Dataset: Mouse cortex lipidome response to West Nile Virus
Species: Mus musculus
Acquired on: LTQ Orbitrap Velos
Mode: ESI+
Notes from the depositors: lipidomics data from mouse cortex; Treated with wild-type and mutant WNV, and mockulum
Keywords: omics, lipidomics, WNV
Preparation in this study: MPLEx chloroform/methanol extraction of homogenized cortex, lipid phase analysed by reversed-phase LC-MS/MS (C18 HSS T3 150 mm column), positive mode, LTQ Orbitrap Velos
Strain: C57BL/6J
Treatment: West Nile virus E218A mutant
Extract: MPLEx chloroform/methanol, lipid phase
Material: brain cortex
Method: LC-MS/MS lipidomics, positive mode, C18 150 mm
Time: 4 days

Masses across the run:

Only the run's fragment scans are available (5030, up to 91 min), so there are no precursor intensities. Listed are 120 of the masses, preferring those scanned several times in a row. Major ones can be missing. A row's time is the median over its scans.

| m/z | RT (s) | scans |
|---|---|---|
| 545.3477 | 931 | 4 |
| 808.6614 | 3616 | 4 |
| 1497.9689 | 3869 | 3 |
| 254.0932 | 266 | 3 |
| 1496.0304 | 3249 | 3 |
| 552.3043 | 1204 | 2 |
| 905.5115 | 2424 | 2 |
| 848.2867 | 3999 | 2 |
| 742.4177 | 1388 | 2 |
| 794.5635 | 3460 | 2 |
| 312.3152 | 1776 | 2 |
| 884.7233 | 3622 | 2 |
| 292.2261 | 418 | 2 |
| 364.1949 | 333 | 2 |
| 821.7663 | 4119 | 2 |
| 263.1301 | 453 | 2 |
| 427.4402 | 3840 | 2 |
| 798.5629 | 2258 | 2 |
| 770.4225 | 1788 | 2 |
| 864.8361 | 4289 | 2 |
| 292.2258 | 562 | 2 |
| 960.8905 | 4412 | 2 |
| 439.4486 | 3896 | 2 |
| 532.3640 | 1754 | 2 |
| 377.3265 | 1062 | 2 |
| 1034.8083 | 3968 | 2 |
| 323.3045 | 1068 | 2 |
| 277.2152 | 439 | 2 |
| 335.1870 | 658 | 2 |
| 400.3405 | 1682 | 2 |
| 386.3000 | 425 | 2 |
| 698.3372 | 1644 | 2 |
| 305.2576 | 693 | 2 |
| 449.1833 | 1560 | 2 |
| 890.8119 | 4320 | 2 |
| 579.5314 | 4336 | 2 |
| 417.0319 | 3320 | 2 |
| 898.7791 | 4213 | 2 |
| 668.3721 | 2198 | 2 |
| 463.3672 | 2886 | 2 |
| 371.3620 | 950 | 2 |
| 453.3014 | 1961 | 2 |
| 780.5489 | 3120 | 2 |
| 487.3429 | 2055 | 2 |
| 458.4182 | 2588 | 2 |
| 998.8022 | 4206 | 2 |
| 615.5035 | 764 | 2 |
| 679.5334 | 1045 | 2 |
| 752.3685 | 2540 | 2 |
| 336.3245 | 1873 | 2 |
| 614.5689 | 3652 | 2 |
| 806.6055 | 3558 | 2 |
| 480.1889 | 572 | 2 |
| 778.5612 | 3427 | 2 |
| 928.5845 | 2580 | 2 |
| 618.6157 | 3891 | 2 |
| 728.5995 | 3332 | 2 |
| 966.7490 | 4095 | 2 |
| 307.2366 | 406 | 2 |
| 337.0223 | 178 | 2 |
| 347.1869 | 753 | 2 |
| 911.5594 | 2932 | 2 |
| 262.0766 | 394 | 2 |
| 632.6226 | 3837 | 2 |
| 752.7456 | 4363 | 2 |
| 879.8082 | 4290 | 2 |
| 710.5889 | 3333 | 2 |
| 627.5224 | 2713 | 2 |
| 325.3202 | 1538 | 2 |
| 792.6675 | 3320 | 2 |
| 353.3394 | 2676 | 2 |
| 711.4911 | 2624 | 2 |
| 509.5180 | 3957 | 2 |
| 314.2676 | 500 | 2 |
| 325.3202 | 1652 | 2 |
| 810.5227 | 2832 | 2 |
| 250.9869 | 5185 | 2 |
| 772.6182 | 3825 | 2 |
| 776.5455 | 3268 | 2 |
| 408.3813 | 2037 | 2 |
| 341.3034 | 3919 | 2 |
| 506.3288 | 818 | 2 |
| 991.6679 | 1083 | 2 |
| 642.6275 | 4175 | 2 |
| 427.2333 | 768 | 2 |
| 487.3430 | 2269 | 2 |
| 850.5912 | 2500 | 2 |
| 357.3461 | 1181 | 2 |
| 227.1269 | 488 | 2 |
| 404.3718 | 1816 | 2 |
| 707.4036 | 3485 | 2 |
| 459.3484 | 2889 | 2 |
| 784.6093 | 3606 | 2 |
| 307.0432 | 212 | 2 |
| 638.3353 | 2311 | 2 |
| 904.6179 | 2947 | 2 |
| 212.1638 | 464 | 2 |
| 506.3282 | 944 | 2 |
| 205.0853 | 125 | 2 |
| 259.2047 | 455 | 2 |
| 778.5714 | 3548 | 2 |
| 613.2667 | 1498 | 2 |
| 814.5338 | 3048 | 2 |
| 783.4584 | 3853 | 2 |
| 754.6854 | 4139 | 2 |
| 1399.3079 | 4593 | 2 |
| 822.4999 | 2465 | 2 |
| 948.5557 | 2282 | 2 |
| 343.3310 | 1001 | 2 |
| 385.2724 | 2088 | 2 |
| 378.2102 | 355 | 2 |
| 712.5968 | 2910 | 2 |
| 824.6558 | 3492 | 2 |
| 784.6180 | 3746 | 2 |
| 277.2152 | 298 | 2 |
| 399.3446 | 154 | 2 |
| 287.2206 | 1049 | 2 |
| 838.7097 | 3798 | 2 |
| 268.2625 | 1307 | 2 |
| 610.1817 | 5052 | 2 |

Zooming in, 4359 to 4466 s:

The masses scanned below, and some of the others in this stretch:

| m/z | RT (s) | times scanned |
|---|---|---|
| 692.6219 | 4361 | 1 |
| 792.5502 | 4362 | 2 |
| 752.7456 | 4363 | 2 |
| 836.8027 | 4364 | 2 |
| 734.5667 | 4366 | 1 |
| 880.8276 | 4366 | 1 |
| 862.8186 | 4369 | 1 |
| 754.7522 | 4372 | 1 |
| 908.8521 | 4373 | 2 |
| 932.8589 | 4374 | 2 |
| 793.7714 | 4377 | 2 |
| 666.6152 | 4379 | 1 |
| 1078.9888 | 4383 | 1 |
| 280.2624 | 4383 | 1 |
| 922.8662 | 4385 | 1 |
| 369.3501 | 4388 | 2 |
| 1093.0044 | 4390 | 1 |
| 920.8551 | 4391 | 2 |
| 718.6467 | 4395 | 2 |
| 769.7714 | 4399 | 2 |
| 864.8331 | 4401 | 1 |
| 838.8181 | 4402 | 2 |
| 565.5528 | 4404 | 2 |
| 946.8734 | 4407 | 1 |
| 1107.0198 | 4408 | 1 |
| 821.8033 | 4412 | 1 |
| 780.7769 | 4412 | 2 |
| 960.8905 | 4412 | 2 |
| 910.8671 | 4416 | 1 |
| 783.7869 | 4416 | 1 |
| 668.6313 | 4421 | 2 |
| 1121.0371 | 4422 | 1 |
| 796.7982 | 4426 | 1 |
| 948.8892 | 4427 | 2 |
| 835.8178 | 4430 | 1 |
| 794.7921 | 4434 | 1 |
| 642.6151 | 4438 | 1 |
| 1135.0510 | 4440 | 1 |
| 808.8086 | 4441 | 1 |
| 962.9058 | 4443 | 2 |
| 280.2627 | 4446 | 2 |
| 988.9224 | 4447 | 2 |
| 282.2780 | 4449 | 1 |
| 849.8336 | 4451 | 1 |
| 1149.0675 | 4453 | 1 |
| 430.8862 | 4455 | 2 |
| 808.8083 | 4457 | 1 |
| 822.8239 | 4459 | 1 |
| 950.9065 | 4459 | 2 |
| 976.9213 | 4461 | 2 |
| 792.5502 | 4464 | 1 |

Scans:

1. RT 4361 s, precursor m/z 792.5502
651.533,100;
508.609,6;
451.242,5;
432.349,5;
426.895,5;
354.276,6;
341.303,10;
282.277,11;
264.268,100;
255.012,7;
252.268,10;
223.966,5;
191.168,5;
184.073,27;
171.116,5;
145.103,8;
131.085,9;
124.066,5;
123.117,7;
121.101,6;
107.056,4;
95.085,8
Composition C45H79NO8P+; not identified further. (p = 1.00).
Peaks: 95.085 C7H11+; 121.101 C9H13+; 123.117 C9H15+; 131.085 C10H11+; 171.116 C13H15+; 184.073 C5H15NO4P+; 252.268 C17H34N+; 264.268 C18H34N+; 282.277 C18H36NO+; 341.303 C21H41O3+; 354.276 C17H41NO4P+; 651.533 C43H71O4+

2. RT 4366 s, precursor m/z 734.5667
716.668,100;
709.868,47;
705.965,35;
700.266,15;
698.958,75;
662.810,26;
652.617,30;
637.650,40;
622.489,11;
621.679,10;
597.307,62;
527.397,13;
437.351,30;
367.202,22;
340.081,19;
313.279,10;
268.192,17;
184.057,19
Composition C40H81NO8P+; not identified further.

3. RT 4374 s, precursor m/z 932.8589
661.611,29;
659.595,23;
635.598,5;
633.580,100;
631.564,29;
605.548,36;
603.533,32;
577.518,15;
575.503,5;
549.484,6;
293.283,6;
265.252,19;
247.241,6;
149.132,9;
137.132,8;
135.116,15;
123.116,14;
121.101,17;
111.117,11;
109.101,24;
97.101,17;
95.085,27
triacylglycerol; TG 56:2; C59H110O6; [M+NH4]+.
Peaks: 95.085 C7H11+; 97.101 C7H13+; 109.101 C8H13+; 111.117 C8H15+; 121.101 C9H13+; 123.116 C9H15+; 135.116 C10H15+; 137.132 C10H17+; 149.132 C11H17+; 247.241 C18H31+; 265.252 C18H33O+; 293.283 C20H37O+; 549.484 C35H65O4+; 575.503 C37H67O4+; 577.518 C37H69O4+; 603.533 C39H71O4+; 605.548 C39H73O4+; 631.564 C41H75O4+; 633.580 C41H77O4+; 635.598 C41H79O4+; 659.595 C43H79O4+; 661.611 C43H81O4+

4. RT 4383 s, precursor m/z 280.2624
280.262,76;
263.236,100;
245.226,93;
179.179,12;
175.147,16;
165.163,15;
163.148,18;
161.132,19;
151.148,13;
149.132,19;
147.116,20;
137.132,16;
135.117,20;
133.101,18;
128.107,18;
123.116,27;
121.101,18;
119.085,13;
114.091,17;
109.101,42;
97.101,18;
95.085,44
Likely the lipid FA 18:2 amide (C18H33NO, [M+H]+). (p = 0.77).
Peaks: 95.085 C7H11+; 97.101 C7H13+; 109.101 C8H13+; 114.091 C6H12NO+; 119.085 C9H11+; 121.101 C9H13+; 123.116 C9H15+; 128.107 C7H14NO+; 133.101 C10H13+; 135.117 C10H15+; 137.132 C10H17+; 147.116 C11H15+; 149.132 C11H17+; 151.148 C11H19+; 163.148 C12H19+; 165.163 C12H21+; 179.179 C13H23+; 245.226 C18H29+; 263.236 C18H31O+; 280.262 C18H34NO+ (precursor)

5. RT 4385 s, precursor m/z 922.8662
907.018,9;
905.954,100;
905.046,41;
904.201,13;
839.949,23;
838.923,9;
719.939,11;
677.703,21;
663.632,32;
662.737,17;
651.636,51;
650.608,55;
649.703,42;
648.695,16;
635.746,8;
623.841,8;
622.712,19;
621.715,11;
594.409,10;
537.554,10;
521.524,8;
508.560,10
Best ion formula, uncertain: C58H114NO6+. What was isolated is the M+2 isotope of that ion.

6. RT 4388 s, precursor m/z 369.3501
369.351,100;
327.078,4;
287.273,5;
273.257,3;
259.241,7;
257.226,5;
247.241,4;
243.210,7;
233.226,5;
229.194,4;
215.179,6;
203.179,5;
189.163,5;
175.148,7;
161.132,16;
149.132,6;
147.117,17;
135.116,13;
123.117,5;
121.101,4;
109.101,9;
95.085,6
Composition C27H45+; not identified further. (p = 1.00). Class: Steroids and steroid derivatives.
Peaks: 95.085 C7H11+; 109.101 C8H13+; 121.101 C9H13+; 123.117 C9H15+; 135.116 C10H15+; 147.117 C11H15+; 149.132 C11H17+; 161.132 C12H17+; 175.148 C13H19+; 189.163 C14H21+; 203.179 C15H23+; 215.179 C16H23+; 229.194 C17H25+; 233.226 C17H29+; 243.210 C18H27+; 247.241 C18H31+; 257.226 C19H29+; 259.241 C19H31+; 273.257 C20H33+; 287.273 C21H35+; 369.351 C27H45+ (precursor)

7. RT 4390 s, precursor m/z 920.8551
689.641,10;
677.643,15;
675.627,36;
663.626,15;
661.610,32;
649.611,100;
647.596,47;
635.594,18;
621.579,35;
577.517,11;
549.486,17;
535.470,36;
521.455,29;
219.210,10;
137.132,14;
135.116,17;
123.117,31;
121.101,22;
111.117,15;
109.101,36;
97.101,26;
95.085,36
[M+NH4]+ of TG 55:1, C58H110O6 (rule-based lipid annotation).
Peaks: 95.085 C7H11+; 97.101 C7H13+; 109.101 C8H13+; 111.117 C8H15+; 121.101 C9H13+; 123.117 C9H15+; 135.116 C10H15+; 137.132 C10H17+; 219.210 C16H27+; 521.455 C33H61O4+; 535.470 C34H63O4+; 549.486 C35H65O4+; 577.517 C37H69O4+; 621.579 C40H77O4+; 635.594 C41H79O4+; 647.596 C42H79O4+; 649.611 C42H81O4+; 661.610 C43H81O4+; 663.626 C43H83O4+; 675.627 C44H83O4+; 677.643 C44H85O4+; 689.641 C45H85O4+

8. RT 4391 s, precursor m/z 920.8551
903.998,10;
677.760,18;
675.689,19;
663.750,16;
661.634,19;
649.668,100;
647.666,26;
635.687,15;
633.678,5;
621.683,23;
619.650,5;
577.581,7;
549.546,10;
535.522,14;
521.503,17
Best ion formula, uncertain: C58H114NO6+. This scan alone may not settle the call.

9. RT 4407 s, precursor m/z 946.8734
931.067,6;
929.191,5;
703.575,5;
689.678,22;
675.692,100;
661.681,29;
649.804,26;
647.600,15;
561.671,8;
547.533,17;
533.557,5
Best ion formula, uncertain: C60H116NO6+.

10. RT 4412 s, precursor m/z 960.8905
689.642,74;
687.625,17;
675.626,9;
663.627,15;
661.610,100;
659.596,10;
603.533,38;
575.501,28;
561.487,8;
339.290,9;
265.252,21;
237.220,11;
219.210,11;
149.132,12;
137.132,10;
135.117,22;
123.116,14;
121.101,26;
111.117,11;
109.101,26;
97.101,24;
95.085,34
triacylglycerol; TG 58:2; C61H114O6; [M+NH4]+.
Peaks: 95.085 C7H11+; 97.101 C7H13+; 109.101 C8H13+; 111.117 C8H15+; 121.101 C9H13+; 123.116 C9H15+; 135.117 C10H15+; 137.132 C10H17+; 149.132 C11H17+; 219.210 C16H27+; 237.220 C16H29O+; 265.252 C18H33O+; 339.290 C21H39O3+; 561.487 C36H65O4+; 575.501 C37H67O4+; 603.533 C39H71O4+; 659.596 C43H79O4+; 661.610 C43H81O4+; 663.627 C43H83O4+; 675.626 C44H83O4+; 687.625 C45H83O4+; 689.642 C45H85O4+

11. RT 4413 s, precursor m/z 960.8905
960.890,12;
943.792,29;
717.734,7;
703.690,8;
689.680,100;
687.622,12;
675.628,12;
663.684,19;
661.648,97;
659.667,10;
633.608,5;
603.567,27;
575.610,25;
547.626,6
Best ion formula, uncertain: C61H118NO6+.
Peaks: 575.610 C40H79O+; 659.667 C45H87O2+; 661.648 C44H85O3+; 675.628 C44H83O4+; 689.680 C46H89O3+; 960.890 C61H118NO6+ (precursor)

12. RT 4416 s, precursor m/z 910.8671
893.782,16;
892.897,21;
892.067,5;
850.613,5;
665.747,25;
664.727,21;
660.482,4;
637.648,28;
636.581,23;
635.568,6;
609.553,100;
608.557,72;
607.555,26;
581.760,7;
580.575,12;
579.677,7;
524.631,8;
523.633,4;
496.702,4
Best ion formula, uncertain: C57H114NO6+. What was isolated is the M+2 isotope of that ion.

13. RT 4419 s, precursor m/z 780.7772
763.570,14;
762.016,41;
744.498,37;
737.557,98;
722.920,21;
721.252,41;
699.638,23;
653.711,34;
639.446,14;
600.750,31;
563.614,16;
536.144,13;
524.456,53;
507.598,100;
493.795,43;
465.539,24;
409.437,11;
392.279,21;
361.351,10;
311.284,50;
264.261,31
Best ion formula, uncertain: C50H102NO4+. This scan alone may not settle the call.

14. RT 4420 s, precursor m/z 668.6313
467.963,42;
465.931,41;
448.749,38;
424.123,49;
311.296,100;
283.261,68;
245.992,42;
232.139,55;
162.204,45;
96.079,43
Best ion formula, uncertain: C45H82NO2+.

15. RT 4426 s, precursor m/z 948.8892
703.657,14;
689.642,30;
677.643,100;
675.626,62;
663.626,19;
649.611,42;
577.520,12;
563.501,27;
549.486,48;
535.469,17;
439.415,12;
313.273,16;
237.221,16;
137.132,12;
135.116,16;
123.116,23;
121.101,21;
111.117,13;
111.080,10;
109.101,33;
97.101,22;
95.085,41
triacylglycerol; TG 57:1; C60H114O6; [M+NH4]+.
Peaks: 95.085 C7H11+; 97.101 C7H13+; 109.101 C8H13+; 111.080 C7H11O+; 111.117 C8H15+; 121.101 C9H13+; 123.116 C9H15+; 135.116 C10H15+; 137.132 C10H17+; 237.221 C16H29O+; 313.273 C19H37O3+; 439.415 C28H55O3+; 535.469 C34H63O4+; 549.486 C35H65O4+; 563.501 C36H67O4+; 577.520 C37H69O4+; 649.611 C42H81O4+; 663.626 C43H83O4+; 675.626 C44H83O4+; 677.643 C44H85O4+; 689.642 C45H85O4+; 703.657 C46H87O4+

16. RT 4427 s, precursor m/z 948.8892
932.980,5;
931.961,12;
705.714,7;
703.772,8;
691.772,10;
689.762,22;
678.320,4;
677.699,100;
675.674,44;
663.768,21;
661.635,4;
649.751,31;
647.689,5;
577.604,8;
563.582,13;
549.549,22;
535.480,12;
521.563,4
Best ion formula, uncertain: C60H118NO6+.

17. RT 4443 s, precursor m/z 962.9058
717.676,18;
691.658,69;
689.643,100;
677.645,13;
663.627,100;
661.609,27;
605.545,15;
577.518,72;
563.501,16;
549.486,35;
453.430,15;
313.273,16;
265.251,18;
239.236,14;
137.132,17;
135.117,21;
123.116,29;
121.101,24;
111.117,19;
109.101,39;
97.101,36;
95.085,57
triacylglycerol; TG 58:1; C61H116O6; [M+NH4]+.
Peaks: 95.085 C7H11+; 97.101 C7H13+; 109.101 C8H13+; 111.117 C8H15+; 121.101 C9H13+; 123.116 C9H15+; 135.117 C10H15+; 137.132 C10H17+; 239.236 C16H31O+; 265.251 C18H33O+; 313.273 C19H37O3+; 453.430 C29H57O3+; 549.486 C35H65O4+; 563.501 C36H67O4+; 577.518 C37H69O4+; 661.609 C43H81O4+; 663.627 C43H83O4+; 677.645 C44H85O4+; 689.643 C45H85O4+; 691.658 C45H87O4+; 717.676 C47H89O4+

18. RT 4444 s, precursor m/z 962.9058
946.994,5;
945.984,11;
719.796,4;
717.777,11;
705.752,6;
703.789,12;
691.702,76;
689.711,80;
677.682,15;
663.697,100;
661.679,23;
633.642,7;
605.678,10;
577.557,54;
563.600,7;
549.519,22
Best ion formula, uncertain: C61H120NO6+.

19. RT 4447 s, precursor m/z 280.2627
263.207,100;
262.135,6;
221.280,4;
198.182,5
Composition C18H34NO+; not identified further. This scan alone may not settle the call. Much of the strong signal is not assigned to this ion.

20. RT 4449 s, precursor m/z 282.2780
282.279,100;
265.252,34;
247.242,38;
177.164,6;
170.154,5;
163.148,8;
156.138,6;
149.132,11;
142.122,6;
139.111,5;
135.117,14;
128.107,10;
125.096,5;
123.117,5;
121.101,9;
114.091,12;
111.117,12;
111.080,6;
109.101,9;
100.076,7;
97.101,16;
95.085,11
Tentatively the lipid FA 18:1 amide (C18H35NO, [M+H]+). (p = 0.53).
Peaks: 95.085 C7H11+; 97.101 C7H13+; 100.076 C5H10NO+; 109.101 C8H13+; 111.080 C7H11O+; 111.117 C8H15+; 114.091 C6H12NO+; 121.101 C9H13+; 123.117 C9H15+; 125.096 C8H13O+; 128.107 C7H14NO+; 135.117 C10H15+; 139.111 C9H15O+; 142.122 C8H16NO+; 149.132 C11H17+; 156.138 C9H18NO+; 170.154 C10H20NO+; 247.242 C18H31+; 265.252 C18H33O+; 282.279 C18H36NO+ (precursor)

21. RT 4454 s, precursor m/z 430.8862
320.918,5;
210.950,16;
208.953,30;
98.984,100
Reads as inorganic or metal-containing ion. (p = 0.80)

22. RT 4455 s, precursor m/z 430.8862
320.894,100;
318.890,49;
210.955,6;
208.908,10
Reads as inorganic or metal-containing ion. This scan alone may not settle the call. (p = 0.78)

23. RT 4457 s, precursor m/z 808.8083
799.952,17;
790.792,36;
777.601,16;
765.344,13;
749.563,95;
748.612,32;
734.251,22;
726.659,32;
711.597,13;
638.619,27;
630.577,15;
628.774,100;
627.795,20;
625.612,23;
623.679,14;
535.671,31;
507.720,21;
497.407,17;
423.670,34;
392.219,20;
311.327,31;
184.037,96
Best ion formula, uncertain: C52H106NO4+.

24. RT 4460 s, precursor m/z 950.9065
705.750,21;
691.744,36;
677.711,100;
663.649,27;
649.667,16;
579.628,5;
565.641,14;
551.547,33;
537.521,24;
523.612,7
Best ion formula, uncertain: C60H120NO6+.

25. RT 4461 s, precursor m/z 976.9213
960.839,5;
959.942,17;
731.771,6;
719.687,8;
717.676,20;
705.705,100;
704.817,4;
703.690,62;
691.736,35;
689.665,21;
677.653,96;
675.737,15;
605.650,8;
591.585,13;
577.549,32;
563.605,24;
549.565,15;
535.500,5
Best ion formula, uncertain: C62H122NO6+.

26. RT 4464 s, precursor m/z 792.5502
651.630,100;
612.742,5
Composition C45H79NO8P+; not identified further. This scan alone may not settle the call. Much of the strong signal is not assigned to this ion.

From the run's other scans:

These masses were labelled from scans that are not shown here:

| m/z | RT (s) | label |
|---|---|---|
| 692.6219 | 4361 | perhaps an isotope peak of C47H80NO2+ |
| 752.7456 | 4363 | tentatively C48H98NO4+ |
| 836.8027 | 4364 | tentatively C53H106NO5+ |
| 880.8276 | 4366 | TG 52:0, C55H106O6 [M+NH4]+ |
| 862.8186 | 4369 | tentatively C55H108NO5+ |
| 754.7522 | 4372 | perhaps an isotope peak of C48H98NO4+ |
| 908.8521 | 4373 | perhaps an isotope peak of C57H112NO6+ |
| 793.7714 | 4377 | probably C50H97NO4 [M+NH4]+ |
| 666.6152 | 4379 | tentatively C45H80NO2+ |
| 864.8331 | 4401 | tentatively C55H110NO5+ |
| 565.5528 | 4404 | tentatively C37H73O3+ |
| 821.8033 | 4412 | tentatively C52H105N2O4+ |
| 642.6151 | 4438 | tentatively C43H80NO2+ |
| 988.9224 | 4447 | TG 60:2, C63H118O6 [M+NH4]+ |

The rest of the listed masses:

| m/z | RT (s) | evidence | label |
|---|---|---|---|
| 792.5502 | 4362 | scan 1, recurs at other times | C45H79NO8P+ (perhaps background, or a peak's tail) |
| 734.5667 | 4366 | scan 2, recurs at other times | probably C40H81NO8P+ (perhaps background, or a peak's tail) |
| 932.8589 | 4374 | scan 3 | TG 56:2, C59H110O6 [M+NH4]+ |
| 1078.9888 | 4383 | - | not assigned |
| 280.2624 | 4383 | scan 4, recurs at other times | likely FA 18:2 amide, C18H33NO [M+H]+ (perhaps background, or a peak's tail) |
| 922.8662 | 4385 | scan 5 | perhaps an isotope peak of C58H114NO6+ |
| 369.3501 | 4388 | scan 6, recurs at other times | C27H45+ (perhaps background, or a peak's tail) |
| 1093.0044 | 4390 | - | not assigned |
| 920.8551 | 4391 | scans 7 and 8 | TG 55:1, C58H110O6 [M+NH4]+ |
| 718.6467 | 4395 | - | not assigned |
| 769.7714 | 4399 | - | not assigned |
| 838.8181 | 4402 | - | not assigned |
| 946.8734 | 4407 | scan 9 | tentatively C60H116NO6+ |
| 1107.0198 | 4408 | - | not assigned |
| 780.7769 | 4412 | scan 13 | tentatively C50H102NO4+ |
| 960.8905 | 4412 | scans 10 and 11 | TG 58:2, C61H114O6 [M+NH4]+ |
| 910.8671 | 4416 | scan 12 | perhaps an isotope peak of C57H114NO6+ |
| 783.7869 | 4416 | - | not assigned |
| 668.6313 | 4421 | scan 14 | tentatively C45H82NO2+ |
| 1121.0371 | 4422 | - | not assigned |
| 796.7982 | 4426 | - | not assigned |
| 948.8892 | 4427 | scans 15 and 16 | TG 57:1, C60H114O6 [M+NH4]+ |
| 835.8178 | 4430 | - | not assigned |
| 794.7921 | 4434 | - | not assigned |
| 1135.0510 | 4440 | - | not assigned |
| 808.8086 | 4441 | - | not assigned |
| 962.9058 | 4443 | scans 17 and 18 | TG 58:1, C61H116O6 [M+NH4]+ |
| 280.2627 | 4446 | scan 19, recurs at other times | probably C18H34NO+ (the spectrum may be mixed) (perhaps background, or a peak's tail) |
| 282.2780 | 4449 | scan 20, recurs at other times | tentatively FA 18:1 amide, C18H35NO [M+H]+, usually a lab contaminant (perhaps background, or a peak's tail) |
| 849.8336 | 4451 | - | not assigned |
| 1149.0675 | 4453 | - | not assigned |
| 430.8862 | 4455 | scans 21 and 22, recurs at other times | probably an inorganic or metal-containing ion (perhaps background, or a peak's tail) |
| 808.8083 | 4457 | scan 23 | tentatively C52H106NO4+ |
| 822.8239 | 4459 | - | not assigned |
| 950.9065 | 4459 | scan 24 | tentatively C60H120NO6+ |
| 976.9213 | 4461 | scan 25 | tentatively C62H122NO6+ |
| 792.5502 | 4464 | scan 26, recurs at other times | probably C45H79NO8P+ (the spectrum may be mixed) (perhaps background, or a peak's tail) |